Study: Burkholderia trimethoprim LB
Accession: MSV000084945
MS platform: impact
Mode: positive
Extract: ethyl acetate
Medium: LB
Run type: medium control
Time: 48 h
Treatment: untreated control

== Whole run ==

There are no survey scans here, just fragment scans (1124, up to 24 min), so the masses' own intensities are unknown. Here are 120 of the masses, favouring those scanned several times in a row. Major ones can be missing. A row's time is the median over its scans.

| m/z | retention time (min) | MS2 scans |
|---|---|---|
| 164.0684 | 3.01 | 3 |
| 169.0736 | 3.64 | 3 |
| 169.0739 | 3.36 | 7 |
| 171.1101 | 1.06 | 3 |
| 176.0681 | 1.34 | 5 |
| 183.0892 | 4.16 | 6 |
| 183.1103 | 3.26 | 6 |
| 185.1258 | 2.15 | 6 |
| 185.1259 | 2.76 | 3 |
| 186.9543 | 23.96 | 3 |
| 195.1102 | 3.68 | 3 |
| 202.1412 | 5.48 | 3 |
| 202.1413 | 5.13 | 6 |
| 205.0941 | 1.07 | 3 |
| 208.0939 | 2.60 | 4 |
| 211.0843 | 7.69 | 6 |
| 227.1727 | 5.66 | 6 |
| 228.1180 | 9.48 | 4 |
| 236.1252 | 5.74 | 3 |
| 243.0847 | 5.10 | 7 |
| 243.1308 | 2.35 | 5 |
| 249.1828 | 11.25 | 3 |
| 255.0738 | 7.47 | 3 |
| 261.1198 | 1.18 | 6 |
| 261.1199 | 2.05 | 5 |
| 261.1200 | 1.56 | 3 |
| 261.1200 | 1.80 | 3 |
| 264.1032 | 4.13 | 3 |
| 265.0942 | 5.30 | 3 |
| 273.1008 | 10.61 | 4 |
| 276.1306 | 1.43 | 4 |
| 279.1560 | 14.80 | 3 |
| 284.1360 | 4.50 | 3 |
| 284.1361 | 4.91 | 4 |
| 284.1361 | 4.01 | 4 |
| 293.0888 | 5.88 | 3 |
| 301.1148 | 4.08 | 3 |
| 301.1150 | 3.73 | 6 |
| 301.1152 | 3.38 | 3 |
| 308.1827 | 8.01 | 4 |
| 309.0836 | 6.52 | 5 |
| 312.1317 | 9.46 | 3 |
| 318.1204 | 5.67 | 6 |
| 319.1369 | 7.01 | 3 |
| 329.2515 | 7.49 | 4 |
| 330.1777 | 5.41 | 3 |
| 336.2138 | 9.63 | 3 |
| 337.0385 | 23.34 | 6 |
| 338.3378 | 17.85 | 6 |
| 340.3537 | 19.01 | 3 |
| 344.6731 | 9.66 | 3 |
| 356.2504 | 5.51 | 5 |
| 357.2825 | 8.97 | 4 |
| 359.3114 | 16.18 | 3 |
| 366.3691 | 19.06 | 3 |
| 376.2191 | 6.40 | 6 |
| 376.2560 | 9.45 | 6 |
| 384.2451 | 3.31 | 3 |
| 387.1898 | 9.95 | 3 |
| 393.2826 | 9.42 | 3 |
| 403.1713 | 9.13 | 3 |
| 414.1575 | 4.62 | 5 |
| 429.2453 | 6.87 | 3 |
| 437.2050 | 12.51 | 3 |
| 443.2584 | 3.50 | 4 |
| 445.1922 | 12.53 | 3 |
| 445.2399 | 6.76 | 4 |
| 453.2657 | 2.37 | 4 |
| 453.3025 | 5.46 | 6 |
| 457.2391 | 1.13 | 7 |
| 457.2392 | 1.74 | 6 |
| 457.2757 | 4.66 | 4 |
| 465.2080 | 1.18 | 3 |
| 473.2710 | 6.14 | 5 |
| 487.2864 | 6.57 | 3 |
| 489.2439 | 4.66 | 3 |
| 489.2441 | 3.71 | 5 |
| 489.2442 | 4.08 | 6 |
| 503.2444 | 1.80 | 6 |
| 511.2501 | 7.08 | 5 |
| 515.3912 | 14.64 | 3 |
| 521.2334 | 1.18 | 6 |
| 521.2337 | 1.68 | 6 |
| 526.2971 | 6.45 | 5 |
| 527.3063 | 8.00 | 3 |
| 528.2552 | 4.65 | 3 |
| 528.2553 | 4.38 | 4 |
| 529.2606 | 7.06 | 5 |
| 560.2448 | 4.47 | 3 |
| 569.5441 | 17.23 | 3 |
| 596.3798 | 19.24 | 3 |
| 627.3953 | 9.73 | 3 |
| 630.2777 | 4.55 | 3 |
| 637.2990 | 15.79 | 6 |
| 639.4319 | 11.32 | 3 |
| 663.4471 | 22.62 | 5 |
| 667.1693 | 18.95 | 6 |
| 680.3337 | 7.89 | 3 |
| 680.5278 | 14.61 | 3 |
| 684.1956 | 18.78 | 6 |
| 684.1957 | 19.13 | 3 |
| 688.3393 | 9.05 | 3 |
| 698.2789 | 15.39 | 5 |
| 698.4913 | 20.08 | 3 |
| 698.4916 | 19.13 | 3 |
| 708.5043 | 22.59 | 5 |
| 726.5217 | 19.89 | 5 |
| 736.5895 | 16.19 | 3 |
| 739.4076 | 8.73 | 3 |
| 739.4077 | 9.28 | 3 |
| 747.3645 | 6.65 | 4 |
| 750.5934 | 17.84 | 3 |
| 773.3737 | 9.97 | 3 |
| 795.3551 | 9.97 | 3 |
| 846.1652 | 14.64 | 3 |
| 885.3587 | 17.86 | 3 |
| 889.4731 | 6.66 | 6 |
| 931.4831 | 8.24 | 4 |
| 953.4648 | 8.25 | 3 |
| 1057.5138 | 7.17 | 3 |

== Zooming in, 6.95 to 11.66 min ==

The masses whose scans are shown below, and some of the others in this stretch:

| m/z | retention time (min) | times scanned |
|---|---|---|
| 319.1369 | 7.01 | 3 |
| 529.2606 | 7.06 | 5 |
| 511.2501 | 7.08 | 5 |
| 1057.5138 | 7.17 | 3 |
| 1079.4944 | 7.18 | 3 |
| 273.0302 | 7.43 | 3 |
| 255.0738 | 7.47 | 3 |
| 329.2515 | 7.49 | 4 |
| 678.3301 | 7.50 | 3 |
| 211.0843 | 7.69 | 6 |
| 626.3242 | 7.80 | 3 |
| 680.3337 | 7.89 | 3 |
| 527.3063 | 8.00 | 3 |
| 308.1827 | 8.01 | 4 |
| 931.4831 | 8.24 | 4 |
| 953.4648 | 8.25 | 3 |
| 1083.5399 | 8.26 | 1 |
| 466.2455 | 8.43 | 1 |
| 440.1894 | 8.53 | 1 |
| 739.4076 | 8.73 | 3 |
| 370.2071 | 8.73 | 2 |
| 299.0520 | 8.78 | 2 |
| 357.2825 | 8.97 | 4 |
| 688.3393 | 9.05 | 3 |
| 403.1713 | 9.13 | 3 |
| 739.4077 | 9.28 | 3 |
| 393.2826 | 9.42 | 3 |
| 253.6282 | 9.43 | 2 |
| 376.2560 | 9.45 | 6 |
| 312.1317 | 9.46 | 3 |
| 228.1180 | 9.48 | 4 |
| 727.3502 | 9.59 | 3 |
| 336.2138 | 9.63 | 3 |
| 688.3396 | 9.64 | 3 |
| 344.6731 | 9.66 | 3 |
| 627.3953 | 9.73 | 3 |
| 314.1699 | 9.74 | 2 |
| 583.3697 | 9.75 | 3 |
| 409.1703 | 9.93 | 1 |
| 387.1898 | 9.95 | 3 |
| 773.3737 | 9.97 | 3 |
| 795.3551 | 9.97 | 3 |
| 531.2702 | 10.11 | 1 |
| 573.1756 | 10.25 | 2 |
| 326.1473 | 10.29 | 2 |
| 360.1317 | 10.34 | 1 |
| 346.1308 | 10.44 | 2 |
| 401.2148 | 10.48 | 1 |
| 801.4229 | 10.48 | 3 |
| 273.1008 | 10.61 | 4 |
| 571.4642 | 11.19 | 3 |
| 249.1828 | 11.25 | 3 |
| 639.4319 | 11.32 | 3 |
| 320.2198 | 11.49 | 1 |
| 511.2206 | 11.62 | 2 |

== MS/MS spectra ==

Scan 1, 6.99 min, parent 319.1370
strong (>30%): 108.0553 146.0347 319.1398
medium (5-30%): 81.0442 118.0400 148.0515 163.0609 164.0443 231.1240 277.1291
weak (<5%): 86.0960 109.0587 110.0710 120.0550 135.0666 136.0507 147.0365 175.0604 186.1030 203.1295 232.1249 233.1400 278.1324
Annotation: Likely formula C15H18N4O4 ([M+H]+, ion C15H19N4O4+).
Peak formulas, by exact mass:
  319.1398 = C15H19N4O4+ precursor
  277.1291 = C13H17N4O3+ loss of C2H2O
  233.1400 = C12H17N4O+ loss of C3H2O3
  231.1240 = C12H15N4O+ loss of C3H4O3
  203.1295 = C11H15N4+
  186.1030 = C11H12N3+
  175.0604 = C8H7N4O+
  164.0443 = C7H6N3O2+
  163.0609 = C7H7N4O+
  148.0515 = C9H8O2+•
  146.0347 = C7H4N3O+
  136.0507 = C6H6N3O+
  135.0666 = C6H7N4+
  120.0550 = C6H6N3+
  118.0400 = C6H4N3+
  110.0710 = C5H8N3+
  108.0553 = C5H6N3+
  86.0960 = C5H12N+
  81.0442 = C4H5N2+

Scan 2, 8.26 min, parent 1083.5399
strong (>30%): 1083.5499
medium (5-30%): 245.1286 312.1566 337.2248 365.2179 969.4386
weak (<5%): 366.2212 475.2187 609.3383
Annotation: Best ion formula, uncertain: C55H75N10O13+.
Peak formulas, by exact mass:
  1083.5499 = C55H75N10O13+ precursor
  969.4386 = C49H61N8O13+
  245.1286 = C14H17N2O2+

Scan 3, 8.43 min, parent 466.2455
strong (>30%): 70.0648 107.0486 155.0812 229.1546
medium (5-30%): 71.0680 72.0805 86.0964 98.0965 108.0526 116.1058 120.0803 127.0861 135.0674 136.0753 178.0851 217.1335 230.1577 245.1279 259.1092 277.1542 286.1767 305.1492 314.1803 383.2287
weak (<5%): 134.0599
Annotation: Small ions: 120.0803 C8H10N+, 98.0965 C6H12N+, 86.0964 C5H12N+, 72.0805 C4H10N+, 70.0648 C4H8N+. Possible markers: 70.0648 (proline immonium). No formula scored well. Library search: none.

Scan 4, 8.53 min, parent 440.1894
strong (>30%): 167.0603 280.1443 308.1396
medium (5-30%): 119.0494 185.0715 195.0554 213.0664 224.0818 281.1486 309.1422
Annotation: Likely formula C22H25N5O5 ([M+H]+, ion C22H26N5O5+).
Peak formulas, by exact mass:
  308.1396 = C18H18N3O2+
  280.1443 = C17H18N3O+
  224.0818 = C13H10N3O+
  213.0664 = C12H9N2O2+
  195.0554 = C12H7N2O+
  185.0715 = C11H9N2O+
  167.0603 = C11H7N2+
  119.0494 = C8H7O+
Chance of each structure for C22H25N5O5 [M+H]+:
  CC(C)CC(NC(=O)c1cc2c(cn1)[nH]c1ccccc12)C(=O)NC(CC(N)=O)C(=O)O (in silico) (0.18)
  not listed (0.82)

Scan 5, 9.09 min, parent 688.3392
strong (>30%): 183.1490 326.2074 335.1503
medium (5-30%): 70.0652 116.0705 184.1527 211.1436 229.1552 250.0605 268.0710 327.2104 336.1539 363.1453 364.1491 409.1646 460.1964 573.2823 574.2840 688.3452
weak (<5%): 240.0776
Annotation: Small ions: 116.0705 C5H10NO2+, 70.0652 C4H8N+. No formula scored well. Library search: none.

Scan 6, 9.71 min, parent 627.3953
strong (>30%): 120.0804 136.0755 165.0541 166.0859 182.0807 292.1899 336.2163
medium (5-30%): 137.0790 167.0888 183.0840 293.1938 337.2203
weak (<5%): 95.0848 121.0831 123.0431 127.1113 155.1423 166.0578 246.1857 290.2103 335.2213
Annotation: Best ion formula, uncertain: C36H55N2O7+.
Peak formulas, by exact mass:
  336.2163 = C19H30NO4+
  335.2213 = C20H31O4+
  292.1899 = C17H26NO3+
  182.0807 = C9H12NO3+
  166.0859 = C9H12NO2+
  165.0541 = C9H9O3+
  136.0755 = C8H10NO+
  127.1113 = C8H15O+
  120.0804 = C8H10N+

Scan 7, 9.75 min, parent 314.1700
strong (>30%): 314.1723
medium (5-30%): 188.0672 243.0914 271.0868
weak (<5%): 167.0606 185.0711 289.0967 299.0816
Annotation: The ion is C17H25NNaO3+. This ion alone may not settle the call.

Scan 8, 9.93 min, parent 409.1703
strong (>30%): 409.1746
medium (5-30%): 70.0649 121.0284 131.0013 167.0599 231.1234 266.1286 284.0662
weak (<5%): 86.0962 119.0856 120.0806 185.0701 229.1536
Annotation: Best ion formula, uncertain: C21H26N2NaO5+. This ion alone may not settle the call.
Peak formulas, by exact mass:
  409.1746 = C21H26N2NaO5+ precursor
  231.1234 = C11H19O5+
  229.1536 = C11H21N2O3+
  185.0701 = C11H9N2O+
  167.0599 = C11H7N2+
  121.0284 = C7H5O2+
  120.0806 = C8H10N+
  119.0856 = C9H11+
  86.0962 = C5H12N+
  70.0649 = C4H8N+

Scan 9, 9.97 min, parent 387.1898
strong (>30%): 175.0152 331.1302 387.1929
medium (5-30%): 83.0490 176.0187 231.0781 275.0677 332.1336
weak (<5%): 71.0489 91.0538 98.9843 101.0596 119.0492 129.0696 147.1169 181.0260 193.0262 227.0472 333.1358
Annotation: Best ion formula, uncertain: C21H27N2O5+. A better scan would help confirm this.

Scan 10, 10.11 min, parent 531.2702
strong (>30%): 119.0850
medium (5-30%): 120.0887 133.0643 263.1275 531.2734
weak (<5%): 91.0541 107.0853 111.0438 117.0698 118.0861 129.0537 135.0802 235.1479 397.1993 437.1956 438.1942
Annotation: Small ions: 119.0850 C9H11+. Ranked ion formulas (unconfirmed): C25H43N2O8S+ 0.17. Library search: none.

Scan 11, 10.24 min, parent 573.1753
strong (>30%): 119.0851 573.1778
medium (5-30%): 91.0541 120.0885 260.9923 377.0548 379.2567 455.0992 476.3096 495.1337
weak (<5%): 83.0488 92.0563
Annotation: Mass differences fit C6H6 to 495.1337. Small ions: 119.0851 C9H11+, 91.0541 C7H7+. Possible markers: 91.0541 (benzyl or tropylium). No formula scored well. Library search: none.

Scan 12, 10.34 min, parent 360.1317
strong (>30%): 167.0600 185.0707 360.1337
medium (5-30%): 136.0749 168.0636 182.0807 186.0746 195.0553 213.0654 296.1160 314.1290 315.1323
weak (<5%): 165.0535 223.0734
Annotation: Tentatively O=C(NC(Cc1ccccc1)C(=O)O)c1nccc2c1[nH]c1ccccc12 (C21H17N3O3, [M+H]+). Class: Carboxylic acids and derivatives.
Peak formulas, by exact mass:
  360.1337 = C21H18N3O3+ precursor
  314.1290 = C20H16N3O+ loss of CH2O2
  213.0654 = C12H9N2O2+
  195.0553 = C12H7N2O+
  185.0707 = C11H9N2O+
  182.0807 = C9H12NO3+
  167.0600 = C11H7N2+
  165.0535 = C9H9O3+
  136.0749 = C8H10NO+
Chance of each structure for C21H17N3O3 [M+H]+:
  O=C(NC(Cc1ccccc1)C(=O)O)c1nccc2c1[nH]c1ccccc12 (0.61)
  O=C(NC(Cc1ccccc1)C(=O)O)c1cc2c(cn1)[nH]c1ccccc12 (0.06)
  not listed (0.33)

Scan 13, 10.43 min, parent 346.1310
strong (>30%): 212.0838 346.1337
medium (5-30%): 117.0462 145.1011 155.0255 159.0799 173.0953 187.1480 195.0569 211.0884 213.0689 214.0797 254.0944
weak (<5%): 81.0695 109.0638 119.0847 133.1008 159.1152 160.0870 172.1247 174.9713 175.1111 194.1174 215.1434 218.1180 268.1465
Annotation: Probably not a sample metabolite as such: calcium adduct ion, CaC14H27N2O3Cl+.

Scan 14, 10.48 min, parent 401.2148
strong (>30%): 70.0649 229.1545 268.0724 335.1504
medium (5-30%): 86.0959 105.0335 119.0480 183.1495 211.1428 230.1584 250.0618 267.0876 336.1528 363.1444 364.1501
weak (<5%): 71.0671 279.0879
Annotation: Small ions: 86.0959 C5H12N+, 70.0649 C4H8N+. Possible markers: 70.0649 (proline immonium). Ranked ion formulas (unconfirmed): C21H29N4O4+ 0.38. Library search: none.

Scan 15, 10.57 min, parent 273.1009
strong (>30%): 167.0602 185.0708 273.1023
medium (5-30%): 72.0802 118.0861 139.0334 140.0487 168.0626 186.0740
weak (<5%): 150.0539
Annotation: Tentatively phenyl(9H-pyrido[3,4-b]indol-1-yl)methanone, O=C(c1ccccc1)c1nccc2c1[nH]c1ccccc12 (C18H12N2O, [M+H]+).
Peak formulas, by exact mass:
  273.1023 = C18H13N2O+ precursor
  185.0708 = C11H9N2O+ loss of C7H4
  167.0602 = C11H7N2+
  140.0487 = C10H6N+
Chance of each structure for C18H12N2O [M+H]+:
  phenyl(9H-pyrido[3,4-b]indol-1-yl)methanone, O=C(c1ccccc1)c1nccc2c1[nH]c1ccccc12 (0.69)
  not listed (0.31)

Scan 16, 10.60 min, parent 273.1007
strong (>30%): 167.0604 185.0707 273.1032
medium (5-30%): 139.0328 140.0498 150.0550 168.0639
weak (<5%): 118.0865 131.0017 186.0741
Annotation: Tentatively phenyl(9H-pyrido[3,4-b]indol-1-yl)methanone, O=C(c1ccccc1)c1nccc2c1[nH]c1ccccc12 (C18H12N2O, [M+H]+).
Peak formulas, by exact mass:
  273.1032 = C18H13N2O+ precursor
  185.0707 = C11H9N2O+ loss of C7H4
  167.0604 = C11H7N2+
  140.0498 = C10H6N+
Chance of each structure for C18H12N2O [M+H]+:
  phenyl(9H-pyrido[3,4-b]indol-1-yl)methanone, O=C(c1ccccc1)c1nccc2c1[nH]c1ccccc12 (0.70)
  not listed (0.30)

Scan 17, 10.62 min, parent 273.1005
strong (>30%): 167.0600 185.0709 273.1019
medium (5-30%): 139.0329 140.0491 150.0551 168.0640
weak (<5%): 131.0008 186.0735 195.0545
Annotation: Tentatively phenyl(9H-pyrido[3,4-b]indol-1-yl)methanone, O=C(c1ccccc1)c1nccc2c1[nH]c1ccccc12 (C18H12N2O, [M+H]+).
Peak formulas, by exact mass:
  273.1019 = C18H13N2O+ precursor
  185.0709 = C11H9N2O+ loss of C7H4
  167.0600 = C11H7N2+
  140.0491 = C10H6N+
Chance of each structure for C18H12N2O [M+H]+:
  phenyl(9H-pyrido[3,4-b]indol-1-yl)methanone, O=C(c1ccccc1)c1nccc2c1[nH]c1ccccc12 (0.70)
  not listed (0.30)

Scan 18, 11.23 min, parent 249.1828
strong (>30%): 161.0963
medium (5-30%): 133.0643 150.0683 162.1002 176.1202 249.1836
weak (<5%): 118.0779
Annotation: Likely formula C16H24O2 ([M+H]+, ion C16H25O2+). Class: Organooxygen compounds.
Peak formulas, by exact mass:
  249.1836 = C16H25O2+ precursor
  161.0963 = C11H13O+ loss of C5H12O
  133.0643 = C9H9O+

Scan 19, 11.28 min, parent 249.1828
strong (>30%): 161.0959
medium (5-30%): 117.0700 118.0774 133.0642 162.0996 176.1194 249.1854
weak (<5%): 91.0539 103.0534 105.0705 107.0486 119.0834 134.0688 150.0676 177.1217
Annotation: Likely formula C16H24O2 ([M+H]+, ion C16H25O2+). Class: Organooxygen compounds.
Peak formulas, by exact mass:
  249.1854 = C16H25O2+ precursor
  161.0959 = C11H13O+ loss of C5H12O
  133.0642 = C9H9O+
  117.0700 = C9H9+

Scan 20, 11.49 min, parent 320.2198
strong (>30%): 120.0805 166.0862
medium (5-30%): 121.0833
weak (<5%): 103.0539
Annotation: Likely Phe-C10:0, CCCCCCCCCC(=O)NC(Cc1ccccc1)C(=O)O (C19H29NO3, [M+H]+). Class: Carboxylic acids and derivatives.
Peak formulas, by exact mass:
  166.0862 = C9H12NO2+ (*NC(Cc1ccccc1)C(=O)O)
  120.0805 = C8H10N+ phenylalanine immonium
  103.0539 = C8H7+
Chance of each structure for C19H29NO3 [M+H]+:
  Phe-C10:0, CCCCCCCCCC(=O)NC(Cc1ccccc1)C(=O)O (0.78)
  not listed (0.22)

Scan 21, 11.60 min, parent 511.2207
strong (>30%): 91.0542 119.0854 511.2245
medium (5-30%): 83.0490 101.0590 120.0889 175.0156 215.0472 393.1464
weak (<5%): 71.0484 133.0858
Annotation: Best ion formula, uncertain: C29H36O6P+.
Peak formulas, by exact mass:
  511.2245 = C29H36O6P+ precursor
  215.0472 = C9H12O4P+
  175.0156 = C6H8O4P+
  119.0854 = C9H11+
  101.0590 = C5H9O2+
  91.0542 = C7H7+
  83.0490 = C5H7O+
Chance of each structure for C29H35O6P [M+H]+:
  CC(C)(c1ccccc1)c1ccc(OP2(=O)OCC(CO)(CO)CO2)c(C(C)(C)c2ccccc2)c1 (in silico) (0.10)
  not listed (0.90)

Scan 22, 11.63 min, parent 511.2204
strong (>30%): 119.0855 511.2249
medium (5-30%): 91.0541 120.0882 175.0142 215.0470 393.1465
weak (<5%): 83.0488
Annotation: Best ion formula, uncertain: C29H36O6P+. A better scan would help confirm this.
Peak formulas, by exact mass:
  511.2249 = C29H36O6P+ precursor
  215.0470 = C9H12O4P+
  119.0855 = C9H11+
  91.0541 = C7H7+
  83.0488 = C5H7O+

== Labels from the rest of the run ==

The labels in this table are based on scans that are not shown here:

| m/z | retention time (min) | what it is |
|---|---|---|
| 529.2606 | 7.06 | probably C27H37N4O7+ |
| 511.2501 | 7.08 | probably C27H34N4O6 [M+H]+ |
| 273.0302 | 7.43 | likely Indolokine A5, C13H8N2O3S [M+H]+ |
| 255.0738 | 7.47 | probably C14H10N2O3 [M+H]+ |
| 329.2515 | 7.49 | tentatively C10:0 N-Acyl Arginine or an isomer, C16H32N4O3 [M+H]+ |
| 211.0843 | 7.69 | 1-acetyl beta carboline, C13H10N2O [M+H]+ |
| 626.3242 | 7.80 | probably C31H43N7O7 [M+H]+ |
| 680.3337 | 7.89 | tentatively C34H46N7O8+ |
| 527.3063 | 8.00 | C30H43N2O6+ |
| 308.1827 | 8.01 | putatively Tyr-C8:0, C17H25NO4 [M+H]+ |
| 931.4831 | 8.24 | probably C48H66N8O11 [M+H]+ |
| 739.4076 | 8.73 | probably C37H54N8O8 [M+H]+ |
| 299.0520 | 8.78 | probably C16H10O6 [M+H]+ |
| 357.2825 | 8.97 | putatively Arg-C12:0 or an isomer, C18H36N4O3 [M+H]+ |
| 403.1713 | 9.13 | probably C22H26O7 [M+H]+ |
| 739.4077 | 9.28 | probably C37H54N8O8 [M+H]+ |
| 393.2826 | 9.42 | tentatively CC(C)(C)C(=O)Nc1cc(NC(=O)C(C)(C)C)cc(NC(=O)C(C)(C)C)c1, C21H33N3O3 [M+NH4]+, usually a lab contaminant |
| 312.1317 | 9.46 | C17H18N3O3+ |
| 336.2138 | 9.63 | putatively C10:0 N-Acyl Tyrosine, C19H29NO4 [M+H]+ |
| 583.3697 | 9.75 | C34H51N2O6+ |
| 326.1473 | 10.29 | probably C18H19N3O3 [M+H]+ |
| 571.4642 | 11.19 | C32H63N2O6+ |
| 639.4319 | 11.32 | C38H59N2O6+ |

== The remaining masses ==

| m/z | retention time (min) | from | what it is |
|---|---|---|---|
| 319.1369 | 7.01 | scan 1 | probably C15H18N4O4 [M+H]+ |
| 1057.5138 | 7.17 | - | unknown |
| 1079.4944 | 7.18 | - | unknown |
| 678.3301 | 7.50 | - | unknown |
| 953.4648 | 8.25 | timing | probably [M+Na]+ of the molecule that gives 931.4831 (C48H66N8O11) |
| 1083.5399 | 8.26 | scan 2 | tentatively C55H75N10O13+ |
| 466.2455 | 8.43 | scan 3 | unknown |
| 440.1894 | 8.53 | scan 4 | probably C22H25N5O5 [M+H]+ |
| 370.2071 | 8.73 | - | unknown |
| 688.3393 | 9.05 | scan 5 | unknown |
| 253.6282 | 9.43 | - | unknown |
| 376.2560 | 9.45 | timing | probably [M+H]+ of the molecule that gives 393.2826 (C21H33N3O3), usually a lab contaminant |
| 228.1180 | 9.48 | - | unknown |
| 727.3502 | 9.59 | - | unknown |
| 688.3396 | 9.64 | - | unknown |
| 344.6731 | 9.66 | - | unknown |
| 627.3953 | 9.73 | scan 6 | tentatively C36H55N2O7+ |
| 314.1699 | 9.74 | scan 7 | probably C17H25NNaO3+ |
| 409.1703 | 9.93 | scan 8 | tentatively C21H26N2NaO5+ |
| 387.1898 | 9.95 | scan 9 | tentatively C21H27N2O5+ |
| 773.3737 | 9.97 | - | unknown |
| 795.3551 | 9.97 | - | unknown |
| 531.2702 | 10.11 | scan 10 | unknown |
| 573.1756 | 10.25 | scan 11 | unknown |
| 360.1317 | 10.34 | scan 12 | tentatively O=C(NC(Cc1ccccc1)C(=O)O)c1nccc2c1[nH]c1ccccc12, C21H17N3O3 [M+H]+ |
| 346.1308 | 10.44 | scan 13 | probably a calcium adduct ion |
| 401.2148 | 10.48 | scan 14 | unknown |
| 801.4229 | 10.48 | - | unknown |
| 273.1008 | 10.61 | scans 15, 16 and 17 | tentatively phenyl(9H-pyrido[3,4-b]indol-1-yl)methanone, C18H12N2O [M+H]+ |
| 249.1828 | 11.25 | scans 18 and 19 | probably C16H24O2 [M+H]+ |
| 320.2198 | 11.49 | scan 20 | likely Phe-C10:0, C19H29NO3 [M+H]+ |
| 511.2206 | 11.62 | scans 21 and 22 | tentatively C29H36O6P+ |

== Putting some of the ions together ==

- At 8.24 min, 2 masses probably come from one molecule, C48H66N8O11: 931.4831 [M+H]+ and 953.4648 [M+Na]+.
- At 9.42 min, 2 masses probably come from one molecule, tentatively CC(C)(C)C(=O)Nc1cc(NC(=O)C(C)(C)C)cc(NC(=O)C(C)(C)C)c1 (C21H33N3O3), usually a lab contaminant: 393.2826 [M+NH4]+ and 376.2560 [M+H]+.